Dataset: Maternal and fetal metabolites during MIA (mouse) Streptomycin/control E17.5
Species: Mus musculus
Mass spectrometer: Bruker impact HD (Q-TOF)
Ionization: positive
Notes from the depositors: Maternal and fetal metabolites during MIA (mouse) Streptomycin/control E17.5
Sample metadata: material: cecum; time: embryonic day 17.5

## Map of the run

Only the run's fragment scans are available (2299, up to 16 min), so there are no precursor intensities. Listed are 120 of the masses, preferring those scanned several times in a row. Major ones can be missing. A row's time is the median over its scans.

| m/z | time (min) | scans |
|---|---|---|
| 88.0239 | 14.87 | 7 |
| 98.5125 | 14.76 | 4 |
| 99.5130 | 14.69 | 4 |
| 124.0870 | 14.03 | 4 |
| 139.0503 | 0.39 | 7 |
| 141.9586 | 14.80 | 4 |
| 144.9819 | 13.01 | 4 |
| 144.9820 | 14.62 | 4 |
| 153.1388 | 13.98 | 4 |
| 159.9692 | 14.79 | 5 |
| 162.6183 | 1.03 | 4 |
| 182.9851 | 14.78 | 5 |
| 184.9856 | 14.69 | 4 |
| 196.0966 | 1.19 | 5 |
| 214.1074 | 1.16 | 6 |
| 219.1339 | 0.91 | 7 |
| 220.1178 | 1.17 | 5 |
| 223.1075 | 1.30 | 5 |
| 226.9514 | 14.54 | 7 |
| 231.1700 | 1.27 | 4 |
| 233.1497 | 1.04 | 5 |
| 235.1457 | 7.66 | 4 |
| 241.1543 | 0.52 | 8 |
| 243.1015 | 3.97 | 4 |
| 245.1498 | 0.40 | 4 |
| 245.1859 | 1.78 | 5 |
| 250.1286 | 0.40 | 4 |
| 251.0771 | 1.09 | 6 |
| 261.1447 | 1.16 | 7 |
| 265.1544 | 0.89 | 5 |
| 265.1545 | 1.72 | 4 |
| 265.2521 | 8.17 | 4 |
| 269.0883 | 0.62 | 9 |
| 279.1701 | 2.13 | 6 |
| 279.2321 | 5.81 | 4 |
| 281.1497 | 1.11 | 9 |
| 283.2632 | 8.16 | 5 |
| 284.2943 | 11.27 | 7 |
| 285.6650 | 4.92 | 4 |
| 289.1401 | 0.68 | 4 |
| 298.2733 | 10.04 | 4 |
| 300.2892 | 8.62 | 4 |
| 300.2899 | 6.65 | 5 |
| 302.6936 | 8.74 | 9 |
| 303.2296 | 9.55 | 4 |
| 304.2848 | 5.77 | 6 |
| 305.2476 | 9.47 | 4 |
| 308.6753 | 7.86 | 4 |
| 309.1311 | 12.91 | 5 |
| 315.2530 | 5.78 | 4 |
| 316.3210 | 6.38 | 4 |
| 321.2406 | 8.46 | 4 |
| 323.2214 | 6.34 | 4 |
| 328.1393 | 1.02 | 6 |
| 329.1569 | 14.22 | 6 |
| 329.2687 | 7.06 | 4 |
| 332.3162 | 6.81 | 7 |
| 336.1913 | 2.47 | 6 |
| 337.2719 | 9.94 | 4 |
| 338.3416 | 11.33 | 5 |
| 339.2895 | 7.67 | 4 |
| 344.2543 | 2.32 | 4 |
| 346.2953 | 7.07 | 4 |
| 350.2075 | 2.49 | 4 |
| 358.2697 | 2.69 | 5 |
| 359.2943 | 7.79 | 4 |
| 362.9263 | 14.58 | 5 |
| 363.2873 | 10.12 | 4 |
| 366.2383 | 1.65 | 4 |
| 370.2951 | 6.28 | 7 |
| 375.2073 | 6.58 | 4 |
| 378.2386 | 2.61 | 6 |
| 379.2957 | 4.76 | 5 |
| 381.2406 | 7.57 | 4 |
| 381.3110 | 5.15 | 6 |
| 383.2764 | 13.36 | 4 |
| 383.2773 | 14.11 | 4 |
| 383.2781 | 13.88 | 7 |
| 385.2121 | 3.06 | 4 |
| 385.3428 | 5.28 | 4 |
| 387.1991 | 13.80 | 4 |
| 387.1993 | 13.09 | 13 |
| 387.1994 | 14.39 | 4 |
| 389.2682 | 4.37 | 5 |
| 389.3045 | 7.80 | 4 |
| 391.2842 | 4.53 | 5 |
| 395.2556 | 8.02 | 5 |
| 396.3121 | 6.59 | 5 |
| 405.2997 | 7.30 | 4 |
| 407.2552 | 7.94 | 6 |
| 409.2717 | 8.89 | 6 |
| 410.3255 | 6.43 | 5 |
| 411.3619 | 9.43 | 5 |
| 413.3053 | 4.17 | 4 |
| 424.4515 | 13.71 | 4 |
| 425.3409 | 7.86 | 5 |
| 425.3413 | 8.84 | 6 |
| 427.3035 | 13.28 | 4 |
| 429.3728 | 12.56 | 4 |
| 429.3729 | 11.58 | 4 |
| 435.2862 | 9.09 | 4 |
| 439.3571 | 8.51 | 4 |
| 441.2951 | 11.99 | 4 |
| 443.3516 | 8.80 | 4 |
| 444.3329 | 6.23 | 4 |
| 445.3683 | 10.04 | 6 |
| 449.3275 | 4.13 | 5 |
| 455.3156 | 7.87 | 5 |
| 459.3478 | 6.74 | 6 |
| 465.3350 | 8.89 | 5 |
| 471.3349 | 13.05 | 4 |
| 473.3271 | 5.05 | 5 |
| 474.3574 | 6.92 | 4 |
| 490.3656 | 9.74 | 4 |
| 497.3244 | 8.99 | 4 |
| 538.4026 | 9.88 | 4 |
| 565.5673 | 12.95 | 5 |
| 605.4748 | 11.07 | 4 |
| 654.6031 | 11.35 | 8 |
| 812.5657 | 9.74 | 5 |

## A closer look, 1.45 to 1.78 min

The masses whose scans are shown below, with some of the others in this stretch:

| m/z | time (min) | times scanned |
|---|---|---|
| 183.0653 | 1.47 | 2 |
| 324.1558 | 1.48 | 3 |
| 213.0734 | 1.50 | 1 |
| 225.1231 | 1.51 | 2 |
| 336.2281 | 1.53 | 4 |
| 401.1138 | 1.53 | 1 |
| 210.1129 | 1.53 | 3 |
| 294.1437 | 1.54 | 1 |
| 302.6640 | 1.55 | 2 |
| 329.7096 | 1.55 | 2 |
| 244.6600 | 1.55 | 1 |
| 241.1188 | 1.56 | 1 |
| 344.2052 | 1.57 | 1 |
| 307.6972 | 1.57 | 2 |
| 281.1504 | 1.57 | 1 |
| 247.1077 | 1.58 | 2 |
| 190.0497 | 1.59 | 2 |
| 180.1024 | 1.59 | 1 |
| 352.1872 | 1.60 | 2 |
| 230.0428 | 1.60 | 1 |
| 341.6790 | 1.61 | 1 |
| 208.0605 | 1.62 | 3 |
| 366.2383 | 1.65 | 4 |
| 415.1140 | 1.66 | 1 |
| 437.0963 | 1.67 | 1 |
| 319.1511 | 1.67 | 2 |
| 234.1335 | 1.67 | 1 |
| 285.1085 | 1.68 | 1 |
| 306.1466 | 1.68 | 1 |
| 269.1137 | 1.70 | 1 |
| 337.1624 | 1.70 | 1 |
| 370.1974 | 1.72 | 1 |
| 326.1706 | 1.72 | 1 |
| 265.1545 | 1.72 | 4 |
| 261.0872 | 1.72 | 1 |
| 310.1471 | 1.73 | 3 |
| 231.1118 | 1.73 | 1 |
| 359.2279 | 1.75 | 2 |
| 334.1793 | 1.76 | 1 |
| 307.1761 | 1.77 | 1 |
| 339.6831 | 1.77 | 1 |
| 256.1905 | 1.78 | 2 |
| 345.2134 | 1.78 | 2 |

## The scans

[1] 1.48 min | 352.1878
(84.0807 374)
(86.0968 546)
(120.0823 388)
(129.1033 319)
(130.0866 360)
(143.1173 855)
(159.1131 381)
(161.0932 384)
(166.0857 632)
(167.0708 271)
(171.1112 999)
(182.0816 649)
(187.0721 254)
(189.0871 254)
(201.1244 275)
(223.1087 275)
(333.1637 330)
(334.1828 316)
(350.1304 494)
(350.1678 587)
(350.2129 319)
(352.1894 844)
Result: Tentative composition C17H26N3O5+.

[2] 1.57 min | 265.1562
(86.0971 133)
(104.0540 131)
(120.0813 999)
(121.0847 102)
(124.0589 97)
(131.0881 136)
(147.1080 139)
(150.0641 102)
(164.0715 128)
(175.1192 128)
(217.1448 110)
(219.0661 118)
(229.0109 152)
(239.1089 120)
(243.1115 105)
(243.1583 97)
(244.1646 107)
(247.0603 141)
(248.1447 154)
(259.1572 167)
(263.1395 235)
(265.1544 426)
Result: The ion is C14H21N2O3+. This scan alone may not settle the call.

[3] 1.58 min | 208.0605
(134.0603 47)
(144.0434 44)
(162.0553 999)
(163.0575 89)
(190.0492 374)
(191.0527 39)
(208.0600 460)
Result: Ion C10H10NO4+, likely [M+H]+ of C10H9NO4; structure open. Estimated probability 0.98.
Fragment ions:
  208.0600 = C10H10NO4+ precursor
  190.0492 = C10H8NO3+ (H2O lost)
  162.0553 = C9H8NO2+ (CH2O2 lost)
  144.0434 = C9H6NO+ (CH2O2 + H2O lost)
  134.0603 = C8H8NO+ (C2H2O3 lost)
Structure candidates for C10H9NO4 [M+H]+, most likely first:
  2-(6-hydroxy-2-oxo-1,3-dihydroindol-3-yl)acetic acid, O=C(O)CC1C(=O)Nc2cc(O)ccc21, p=0.08
  2-(7-hydroxy-2-oxo-1,3-dihydroindol-3-yl)acetic acid, O=C(O)CC1C(=O)Nc2c(O)cccc21, p=0.07
  2-(5-hydroxy-2-oxo-1,3-dihydroindol-3-yl)acetic acid, O=C(O)CC1C(=O)Nc2ccc(O)cc21 (in silico), p=0.05
  not listed, p=0.80

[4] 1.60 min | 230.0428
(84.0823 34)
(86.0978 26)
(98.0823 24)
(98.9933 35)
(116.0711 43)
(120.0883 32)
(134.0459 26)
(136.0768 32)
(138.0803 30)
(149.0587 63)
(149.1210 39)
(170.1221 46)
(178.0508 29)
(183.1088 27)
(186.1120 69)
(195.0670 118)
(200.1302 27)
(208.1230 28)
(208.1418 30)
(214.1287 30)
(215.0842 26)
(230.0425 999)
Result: Comes out with scan 3, and together they fit one molecule, C10H9NO4, as [M+H]+ there and [M+Na]+ here. So this ion is probably C10H9NNaO4+.

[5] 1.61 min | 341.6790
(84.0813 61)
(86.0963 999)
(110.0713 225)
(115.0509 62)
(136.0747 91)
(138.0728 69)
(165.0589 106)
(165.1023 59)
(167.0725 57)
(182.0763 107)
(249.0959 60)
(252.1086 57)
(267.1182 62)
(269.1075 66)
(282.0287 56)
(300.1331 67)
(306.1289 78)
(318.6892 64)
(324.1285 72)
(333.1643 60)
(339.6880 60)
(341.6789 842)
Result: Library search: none. No formula scored well. By mass alone: 86.0963 C5H12N+, 84.0813 C5H10N+. Commonly read as 86.0963 (leucine or isoleucine immonium), though other structures fit.

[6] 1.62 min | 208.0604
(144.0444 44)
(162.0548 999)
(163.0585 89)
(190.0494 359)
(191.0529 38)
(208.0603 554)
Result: The ion is C10H10NO4+. Estimated probability 1.00.
Fragment ions:
  208.0603 = C10H10NO4+ precursor
  190.0494 = C10H8NO3+ (H2O lost)
  162.0548 = C9H8NO2+ (CH2O2 lost)
  144.0444 = C9H6NO+ (CH2O2 + H2O lost)

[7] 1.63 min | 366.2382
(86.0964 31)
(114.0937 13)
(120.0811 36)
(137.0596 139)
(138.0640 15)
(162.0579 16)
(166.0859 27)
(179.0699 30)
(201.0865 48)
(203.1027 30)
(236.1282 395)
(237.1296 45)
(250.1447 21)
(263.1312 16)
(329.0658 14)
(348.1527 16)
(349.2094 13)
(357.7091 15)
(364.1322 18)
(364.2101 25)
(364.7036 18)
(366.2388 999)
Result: Ion C19H32N3O4+, likely [M+H]+ of C19H31N3O4; structure open. Estimated probability 0.71.
Fragment ions:
  366.2388 = C19H32N3O4+ precursor
  250.1447 = C14H20NO3+
  236.1282 = C13H18NO3+
  203.1027 = C8H15N2O4+
  201.0865 = C8H13N2O4+
  179.0699 = C10H11O3+
  166.0859 = C9H12NO2+
  137.0596 = C8H9O2+
  120.0811 = C8H10N+
  86.0964 = C5H12N+

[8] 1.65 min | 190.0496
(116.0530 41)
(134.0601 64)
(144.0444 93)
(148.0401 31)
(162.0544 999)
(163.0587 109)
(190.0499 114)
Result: Elutes with scan 3, and the two masses fit one molecule, C10H9NO4, as [M+H]+ there and [M+H-H2O]+ here. The ion is then C10H8NO3+.
Fragment ions:
  190.0499 = C10H8NO3+ precursor
  162.0544 = C9H8NO2+ (CO lost)
  144.0444 = C9H6NO+ (CH2O2 lost)
  134.0601 = C8H8NO+ (C2O2 lost)

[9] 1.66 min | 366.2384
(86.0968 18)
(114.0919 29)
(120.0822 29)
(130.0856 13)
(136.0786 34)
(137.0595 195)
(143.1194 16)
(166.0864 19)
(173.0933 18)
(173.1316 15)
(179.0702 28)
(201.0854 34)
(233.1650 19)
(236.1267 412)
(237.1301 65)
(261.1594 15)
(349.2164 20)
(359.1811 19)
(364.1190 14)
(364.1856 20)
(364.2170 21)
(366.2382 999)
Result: Ion C19H32N3O4+, likely [M+H]+ of C19H31N3O4; structure open. Estimated probability 0.73.
Fragment ions:
  366.2382 = C19H32N3O4+ precursor
  236.1267 = C13H18NO3+
  233.1650 = C14H21N2O+
  201.0854 = C8H13N2O4+
  179.0702 = C10H11O3+
  173.0933 = C7H13N2O3+
  166.0864 = C9H12NO2+
  137.0595 = C8H9O2+
  114.0919 = C6H12NO+
  86.0968 = C5H12N+

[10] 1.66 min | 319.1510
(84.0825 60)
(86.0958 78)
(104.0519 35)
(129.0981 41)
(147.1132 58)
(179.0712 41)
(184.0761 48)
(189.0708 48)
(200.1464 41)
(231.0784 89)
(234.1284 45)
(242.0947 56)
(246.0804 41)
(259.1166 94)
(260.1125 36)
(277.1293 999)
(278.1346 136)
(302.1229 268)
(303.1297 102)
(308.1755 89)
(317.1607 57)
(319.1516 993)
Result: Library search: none. Ranked ion formulas (unconfirmed): C13H23N2O7+, score 0.53; C14H27N2O2S2+, score 0.16. Under C13H23N2O7+: assigned product ions: 302.1229 C13H20NO7+, 277.1293 C12H21O7+, 259.1166 C12H19O6+, 184.0761 C12H10NO+, 179.0712 C10H11O3+, 147.1132 C6H15N2O2+, 86.0958 C5H12N+. Neutral losses: NH3 to 302.1229.

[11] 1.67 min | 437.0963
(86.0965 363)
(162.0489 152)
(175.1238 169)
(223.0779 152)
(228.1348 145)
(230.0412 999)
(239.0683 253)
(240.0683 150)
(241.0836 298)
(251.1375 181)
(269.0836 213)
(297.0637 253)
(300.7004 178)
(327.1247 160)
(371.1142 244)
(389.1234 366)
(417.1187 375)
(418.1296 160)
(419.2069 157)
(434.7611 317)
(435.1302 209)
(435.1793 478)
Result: Elutes with scan 3, and together they fit one molecule, C10H9NO4, as [M+H]+ there and [2M+Na]+ here. The ion is then C20H18N2NaO8+.

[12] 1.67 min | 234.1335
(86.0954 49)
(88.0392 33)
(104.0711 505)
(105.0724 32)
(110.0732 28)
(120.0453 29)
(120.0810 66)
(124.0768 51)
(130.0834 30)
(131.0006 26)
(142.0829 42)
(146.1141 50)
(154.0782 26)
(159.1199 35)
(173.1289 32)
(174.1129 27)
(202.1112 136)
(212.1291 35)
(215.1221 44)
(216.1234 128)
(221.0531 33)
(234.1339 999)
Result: Ion C10H20NO5+, likely [M+H]+ of C10H19NO5; structure open. Estimated probability 0.89. Likely class: Carboxylic acids and derivatives.
Fragment ions:
  234.1339 = C10H20NO5+ precursor
  216.1234 = C10H18NO4+ (H2O lost)
  174.1129 = C8H16NO3+ (C2H4O2 lost)
  124.0768 = C7H10NO+
  120.0810 = C8H10N+
  120.0453 = C7H6NO+
  104.0711 = C4H10NO2+
  88.0392 = C3H6NO2+
  86.0954 = C5H12N+
Structure candidates for C10H19NO5 [M+H]+, most likely first:
  Hopantenic acid, CC(C)(CO)C(O)C(=O)NCCCC(=O)O, p=0.25
  Methyl pantothenate, COC(=O)CCNC(=O)C(O)C(C)(C)CO, p=0.11
  not listed, p=0.64

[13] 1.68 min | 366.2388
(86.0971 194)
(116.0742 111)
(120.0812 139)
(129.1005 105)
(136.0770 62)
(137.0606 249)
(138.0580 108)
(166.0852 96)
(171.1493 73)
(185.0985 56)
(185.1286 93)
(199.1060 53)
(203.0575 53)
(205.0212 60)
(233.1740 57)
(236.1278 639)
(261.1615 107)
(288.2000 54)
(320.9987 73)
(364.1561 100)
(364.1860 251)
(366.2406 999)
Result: Ion C19H32N3O4+, likely [M+H]+ of C19H31N3O4; structure open. This scan alone may not settle the call. Estimated probability 0.72.
Fragment ions:
  366.2406 = C19H32N3O4+ precursor
  261.1615 = C15H21N2O2+
  236.1278 = C13H18NO3+
  233.1740 = C12H25O4+
  185.1286 = C9H17N2O2+
  171.1493 = C9H19N2O+
  166.0852 = C9H12NO2+
  137.0606 = C8H9O2+
  136.0770 = C8H10NO+
  120.0812 = C8H10N+
  86.0971 = C5H12N+

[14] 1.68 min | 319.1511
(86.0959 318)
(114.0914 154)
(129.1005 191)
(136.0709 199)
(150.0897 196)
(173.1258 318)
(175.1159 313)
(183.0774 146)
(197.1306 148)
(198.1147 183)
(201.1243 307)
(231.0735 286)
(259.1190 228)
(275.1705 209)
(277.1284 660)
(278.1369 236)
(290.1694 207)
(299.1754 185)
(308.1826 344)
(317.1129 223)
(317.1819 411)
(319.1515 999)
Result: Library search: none. No formula scored well. By mass alone: 86.0959 C5H12N+. Commonly read as 86.0959 (leucine or isoleucine immonium), though other structures fit.

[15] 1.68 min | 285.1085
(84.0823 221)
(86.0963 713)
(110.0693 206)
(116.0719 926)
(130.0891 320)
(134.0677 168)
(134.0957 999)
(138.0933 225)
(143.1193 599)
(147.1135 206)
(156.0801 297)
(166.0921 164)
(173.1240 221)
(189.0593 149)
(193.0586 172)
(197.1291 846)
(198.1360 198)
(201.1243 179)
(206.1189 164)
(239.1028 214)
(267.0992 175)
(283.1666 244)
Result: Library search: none. Ranked ion formulas (unconfirmed): C12H17N2O6+, score 0.85. If right, neutral C12H16N2O6, [M+H]+. Under C12H17N2O6+: assigned product ions: 267.0992 C12H15N2O5+, 239.1028 C11H15N2O4+, 201.1243 C9H17N2O3+, 197.1291 C10H17N2O2+, 156.0801 C11H10N+, 134.0957 C9H12N+, 116.0719 C5H10NO2+, 86.0963 C5H12N+. Neutral losses: H2O to 267.0992, CH2O2 to 239.1028.

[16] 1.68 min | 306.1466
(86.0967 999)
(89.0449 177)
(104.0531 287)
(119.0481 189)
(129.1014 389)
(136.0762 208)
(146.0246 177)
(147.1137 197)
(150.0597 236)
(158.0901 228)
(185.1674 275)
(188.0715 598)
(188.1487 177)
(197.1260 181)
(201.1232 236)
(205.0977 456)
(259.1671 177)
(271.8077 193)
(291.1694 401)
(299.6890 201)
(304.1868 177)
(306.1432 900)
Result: Tentative composition C15H20N3O4+. Estimated probability 0.58.
Fragment ions:
  306.1432 = C15H20N3O4+ precursor
  205.0977 = C11H13N2O2+
  201.1232 = C9H17N2O3+
  188.0715 = C11H10NO2+
  147.1137 = C6H15N2O2+
  136.0762 = C8H10NO+
  129.1014 = C6H13N2O+
  86.0967 = C5H12N+
Structure candidates for C15H19N3O4 [M+H]+, most likely first:
  Thr-Trp, CC(O)C(N)C(=O)NC(Cc1c[nH]c2ccccc12)C(=O)O, p=0.37
  not listed, p=0.63

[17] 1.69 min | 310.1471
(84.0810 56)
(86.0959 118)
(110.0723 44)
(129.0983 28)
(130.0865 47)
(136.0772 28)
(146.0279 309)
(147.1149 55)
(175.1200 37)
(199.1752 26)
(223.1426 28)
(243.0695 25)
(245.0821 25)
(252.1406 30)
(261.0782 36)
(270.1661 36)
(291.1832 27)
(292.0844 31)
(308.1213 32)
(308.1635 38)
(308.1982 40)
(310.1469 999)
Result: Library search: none. Ranked ion formulas (unconfirmed): C16H24NO3S+, score 0.37. By mass alone: 86.0959 C5H12N+, 84.0810 C5H10N+. Commonly read as 86.0959 (leucine or isoleucine immonium), 84.0810 (lysine or pipecolate immonium), though other structures fit.

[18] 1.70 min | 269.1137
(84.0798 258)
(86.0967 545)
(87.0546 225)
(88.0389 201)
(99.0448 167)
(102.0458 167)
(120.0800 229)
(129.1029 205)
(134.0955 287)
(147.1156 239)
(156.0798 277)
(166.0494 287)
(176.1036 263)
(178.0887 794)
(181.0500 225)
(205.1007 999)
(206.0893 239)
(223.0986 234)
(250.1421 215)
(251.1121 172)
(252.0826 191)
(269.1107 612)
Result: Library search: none. No formula scored well. By mass alone: 99.0448 C5H7O2+, 88.0389 C3H6NO2+, 87.0546 C3H7N2O+, 86.0967 C5H12N+, 84.0798 C5H10N+. Commonly read as 86.0967 (leucine or isoleucine immonium), 84.0798 (lysine or pipecolate immonium), though other structures fit.

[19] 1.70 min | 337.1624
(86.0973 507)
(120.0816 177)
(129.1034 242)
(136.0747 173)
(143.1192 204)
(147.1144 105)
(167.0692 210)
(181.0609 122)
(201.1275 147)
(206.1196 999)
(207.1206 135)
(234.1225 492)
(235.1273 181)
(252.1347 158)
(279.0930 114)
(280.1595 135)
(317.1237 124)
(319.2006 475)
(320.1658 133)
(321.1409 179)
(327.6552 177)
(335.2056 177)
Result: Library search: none. Ranked ion formulas (unconfirmed): C14H29N2O3S2+, score 0.09. By mass alone: 143.1192 C7H15N2O+, 129.1034 C6H13N2O+, 120.0816 C8H10N+, 86.0973 C5H12N+. Commonly read as 120.0816 (phenylalanine immonium), 86.0973 (leucine or isoleucine immonium), though other structures fit.

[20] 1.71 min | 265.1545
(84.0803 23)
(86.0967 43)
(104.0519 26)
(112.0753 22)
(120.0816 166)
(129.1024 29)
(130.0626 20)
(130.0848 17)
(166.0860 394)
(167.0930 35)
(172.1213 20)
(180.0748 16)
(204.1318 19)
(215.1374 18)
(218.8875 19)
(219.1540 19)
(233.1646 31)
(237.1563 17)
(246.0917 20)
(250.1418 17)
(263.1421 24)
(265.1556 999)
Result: Ion C14H21N2O3+, likely [M+H]+ of C14H20N2O3; structure open. Estimated probability 0.92. Likely class: Carboxylic acids and derivatives.
Fragment ions:
  265.1556 = C14H21N2O3+ precursor
  215.1374 = C10H19N2O3+ (C4H2 lost)
  166.0860 = C9H12NO2+ (C5H9NO lost)
  129.1024 = C6H13N2O+
  120.0816 = C8H10N+
  112.0753 = C6H10NO+
  86.0967 = C5H12N+
  84.0803 = C5H10N+

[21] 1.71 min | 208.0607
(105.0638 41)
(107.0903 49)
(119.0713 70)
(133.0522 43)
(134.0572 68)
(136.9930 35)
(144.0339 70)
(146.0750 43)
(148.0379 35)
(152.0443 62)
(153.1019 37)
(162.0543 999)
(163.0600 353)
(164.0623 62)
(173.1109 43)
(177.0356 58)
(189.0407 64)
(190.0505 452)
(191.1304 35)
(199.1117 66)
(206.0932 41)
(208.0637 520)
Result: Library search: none. No formula scored well. Neutral losses: H2O to 190.0505, CH2O2 to 162.0543.

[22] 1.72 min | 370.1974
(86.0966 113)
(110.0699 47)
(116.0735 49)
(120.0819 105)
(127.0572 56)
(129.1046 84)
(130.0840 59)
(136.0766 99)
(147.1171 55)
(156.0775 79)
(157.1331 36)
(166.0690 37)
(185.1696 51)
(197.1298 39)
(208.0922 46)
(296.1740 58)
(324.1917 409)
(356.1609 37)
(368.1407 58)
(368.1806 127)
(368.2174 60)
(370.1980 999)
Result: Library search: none. No formula scored well. Neutral losses: CH2O2 to 324.1917. By mass alone: 147.1171 C11H15+, 136.0766 C8H10NO+, 120.0819 C8H10N+, 86.0966 C5H12N+. Commonly read as 136.0766 (tyrosine immonium), 120.0819 (phenylalanine immonium), 86.0966 (leucine or isoleucine immonium), though other structures fit.

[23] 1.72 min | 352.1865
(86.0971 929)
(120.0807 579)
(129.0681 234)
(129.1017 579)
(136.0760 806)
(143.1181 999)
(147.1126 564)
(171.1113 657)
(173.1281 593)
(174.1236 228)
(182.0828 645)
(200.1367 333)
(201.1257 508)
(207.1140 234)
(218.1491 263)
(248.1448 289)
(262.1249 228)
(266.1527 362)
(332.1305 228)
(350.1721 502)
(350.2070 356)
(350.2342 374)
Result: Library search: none. Ranked ion formulas (unconfirmed): C17H26N3O5+, score 0.12. By mass alone: 120.0807 C8H10N+, 86.0971 C5H12N+. Commonly read as 120.0807 (phenylalanine immonium), 86.0971 (leucine or isoleucine immonium), though other structures fit.

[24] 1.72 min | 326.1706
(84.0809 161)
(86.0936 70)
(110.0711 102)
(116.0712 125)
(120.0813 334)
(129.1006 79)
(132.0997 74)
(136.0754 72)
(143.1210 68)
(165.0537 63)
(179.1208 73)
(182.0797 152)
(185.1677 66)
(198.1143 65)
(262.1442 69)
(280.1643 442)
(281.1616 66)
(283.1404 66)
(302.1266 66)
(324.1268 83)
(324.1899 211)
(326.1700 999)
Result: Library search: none. No formula scored well. Neutral losses: CH2O2 to 280.1643. By mass alone: 120.0813 C8H10N+, 116.0712 C5H10NO2+, 84.0809 C5H10N+. Commonly read as 120.0813 (phenylalanine immonium), 84.0809 (lysine or pipecolate immonium), though other structures fit.

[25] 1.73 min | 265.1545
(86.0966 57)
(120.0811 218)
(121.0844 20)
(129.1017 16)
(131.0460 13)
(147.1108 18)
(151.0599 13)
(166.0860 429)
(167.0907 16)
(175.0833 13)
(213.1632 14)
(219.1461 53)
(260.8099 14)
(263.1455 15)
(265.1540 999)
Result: Ion C14H21N2O3+, likely [M+H]+ of C14H20N2O3; structure open. This scan alone may not settle the call. Estimated probability 0.76.
Fragment ions:
  265.1540 = C14H21N2O3+ precursor
  166.0860 = C9H12NO2+ (C5H9NO lost)
  120.0811 = C8H10N+
  86.0966 = C5H12N+
Structure candidates for C14H20N2O3 [M+H]+, most likely first:
  2-(5-aminopentanoylamino)-3-phenylpropanoic acid, NCCCCC(=O)NC(Cc1ccccc1)C(=O)O, p=0.15
  Valylphenylalanine, CC(C)C(N)C(=O)NC(Cc1ccccc1)C(=O)O, p=0.04
  not listed, p=0.81

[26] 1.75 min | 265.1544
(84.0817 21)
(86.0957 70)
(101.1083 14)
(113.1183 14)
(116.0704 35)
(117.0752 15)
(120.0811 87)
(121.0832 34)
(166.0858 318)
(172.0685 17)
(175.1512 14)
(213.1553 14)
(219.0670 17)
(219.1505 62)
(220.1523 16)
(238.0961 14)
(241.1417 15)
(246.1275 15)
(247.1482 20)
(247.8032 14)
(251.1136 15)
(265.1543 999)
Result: Ion C14H21N2O3+, likely [M+H]+ of C14H20N2O3; structure open. This scan alone may not settle the call. Estimated probability 0.76.
Fragment ions:
  265.1543 = C14H21N2O3+ precursor
  219.1505 = C13H19N2O+ (CH2O2 lost)
  166.0858 = C9H12NO2+ (C5H9NO lost)
  120.0811 = C8H10N+
  116.0704 = C5H10NO2+
  101.1083 = C5H13N2+
  86.0957 = C5H12N+
  84.0817 = C5H10N+
Structure candidates for C14H20N2O3 [M+H]+, most likely first:
  2-(5-aminopentanoylamino)-3-phenylpropanoic acid, NCCCCC(=O)NC(Cc1ccccc1)C(=O)O, p=0.15
  Valylphenylalanine, CC(C)C(N)C(=O)NC(Cc1ccccc1)C(=O)O, p=0.04
  not listed, p=0.81

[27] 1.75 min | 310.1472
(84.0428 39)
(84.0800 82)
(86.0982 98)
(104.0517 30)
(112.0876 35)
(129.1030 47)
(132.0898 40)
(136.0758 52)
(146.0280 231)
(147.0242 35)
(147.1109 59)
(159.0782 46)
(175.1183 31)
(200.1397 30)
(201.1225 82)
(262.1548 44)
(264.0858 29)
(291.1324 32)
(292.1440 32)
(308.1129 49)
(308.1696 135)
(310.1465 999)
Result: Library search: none. No formula scored well. By mass alone: 129.1030 C6H13N2O+, 84.0800 C5H10N+. Commonly read as 84.0800 (lysine or pipecolate immonium), though other structures fit.

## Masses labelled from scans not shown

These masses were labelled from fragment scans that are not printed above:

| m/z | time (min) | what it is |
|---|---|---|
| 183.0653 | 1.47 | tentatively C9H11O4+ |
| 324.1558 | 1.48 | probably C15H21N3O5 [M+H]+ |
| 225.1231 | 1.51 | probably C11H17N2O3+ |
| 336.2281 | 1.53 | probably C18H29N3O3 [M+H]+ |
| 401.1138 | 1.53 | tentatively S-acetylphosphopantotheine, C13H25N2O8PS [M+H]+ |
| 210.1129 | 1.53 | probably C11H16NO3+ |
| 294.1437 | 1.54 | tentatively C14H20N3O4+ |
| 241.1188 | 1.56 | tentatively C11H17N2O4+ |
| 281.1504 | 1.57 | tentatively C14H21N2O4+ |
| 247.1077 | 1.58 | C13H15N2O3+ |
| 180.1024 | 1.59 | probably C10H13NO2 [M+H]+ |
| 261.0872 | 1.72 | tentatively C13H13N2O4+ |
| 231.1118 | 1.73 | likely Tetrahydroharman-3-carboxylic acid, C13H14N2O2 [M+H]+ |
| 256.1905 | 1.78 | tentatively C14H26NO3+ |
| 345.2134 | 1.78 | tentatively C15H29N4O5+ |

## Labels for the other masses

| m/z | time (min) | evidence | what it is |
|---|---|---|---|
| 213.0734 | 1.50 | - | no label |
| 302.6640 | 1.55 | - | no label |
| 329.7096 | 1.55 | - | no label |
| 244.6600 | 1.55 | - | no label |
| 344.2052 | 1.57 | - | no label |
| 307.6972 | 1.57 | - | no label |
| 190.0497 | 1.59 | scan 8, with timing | probably [M+H-H2O]+ of the molecule that gives 208.0605 (C10H9NO4) |
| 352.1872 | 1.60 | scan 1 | tentatively C17H26N3O5+ |
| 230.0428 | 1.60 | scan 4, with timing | probably [M+Na]+ of the molecule that gives 208.0605 (C10H9NO4) |
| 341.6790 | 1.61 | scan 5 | no label |
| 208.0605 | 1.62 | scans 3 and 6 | probably C10H9NO4 [M+H]+ |
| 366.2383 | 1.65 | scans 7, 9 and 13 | probably C19H31N3O4 [M+H]+ |
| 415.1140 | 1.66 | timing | probably [2M+H]+ of the molecule that gives 208.0605 (C10H9NO4) |
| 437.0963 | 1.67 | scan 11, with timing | probably [2M+Na]+ of the molecule that gives 208.0605 (C10H9NO4) |
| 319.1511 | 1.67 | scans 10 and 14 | no label |
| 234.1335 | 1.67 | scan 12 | probably C10H19NO5 [M+H]+ |
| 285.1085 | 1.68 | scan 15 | no label |
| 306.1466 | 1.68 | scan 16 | tentatively C15H20N3O4+ |
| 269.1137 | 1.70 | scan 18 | no label |
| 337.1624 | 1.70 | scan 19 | no label |
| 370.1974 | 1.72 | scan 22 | no label |
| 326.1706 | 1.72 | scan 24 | no label |
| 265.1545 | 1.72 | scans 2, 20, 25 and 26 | probably C14H20N2O3 [M+H]+ |
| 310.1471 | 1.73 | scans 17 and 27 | no label |
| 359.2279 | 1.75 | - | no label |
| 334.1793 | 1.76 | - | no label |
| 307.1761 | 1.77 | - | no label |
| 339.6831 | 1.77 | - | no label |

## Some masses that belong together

- At 1.62 min, 5 masses probably come from one molecule, C10H9NO4: 208.0605 [M+H]+, 230.0428 [M+Na]+, 190.0497 [M+H-H2O]+, 415.1140 [2M+H]+ and 437.0963 [2M+Na]+.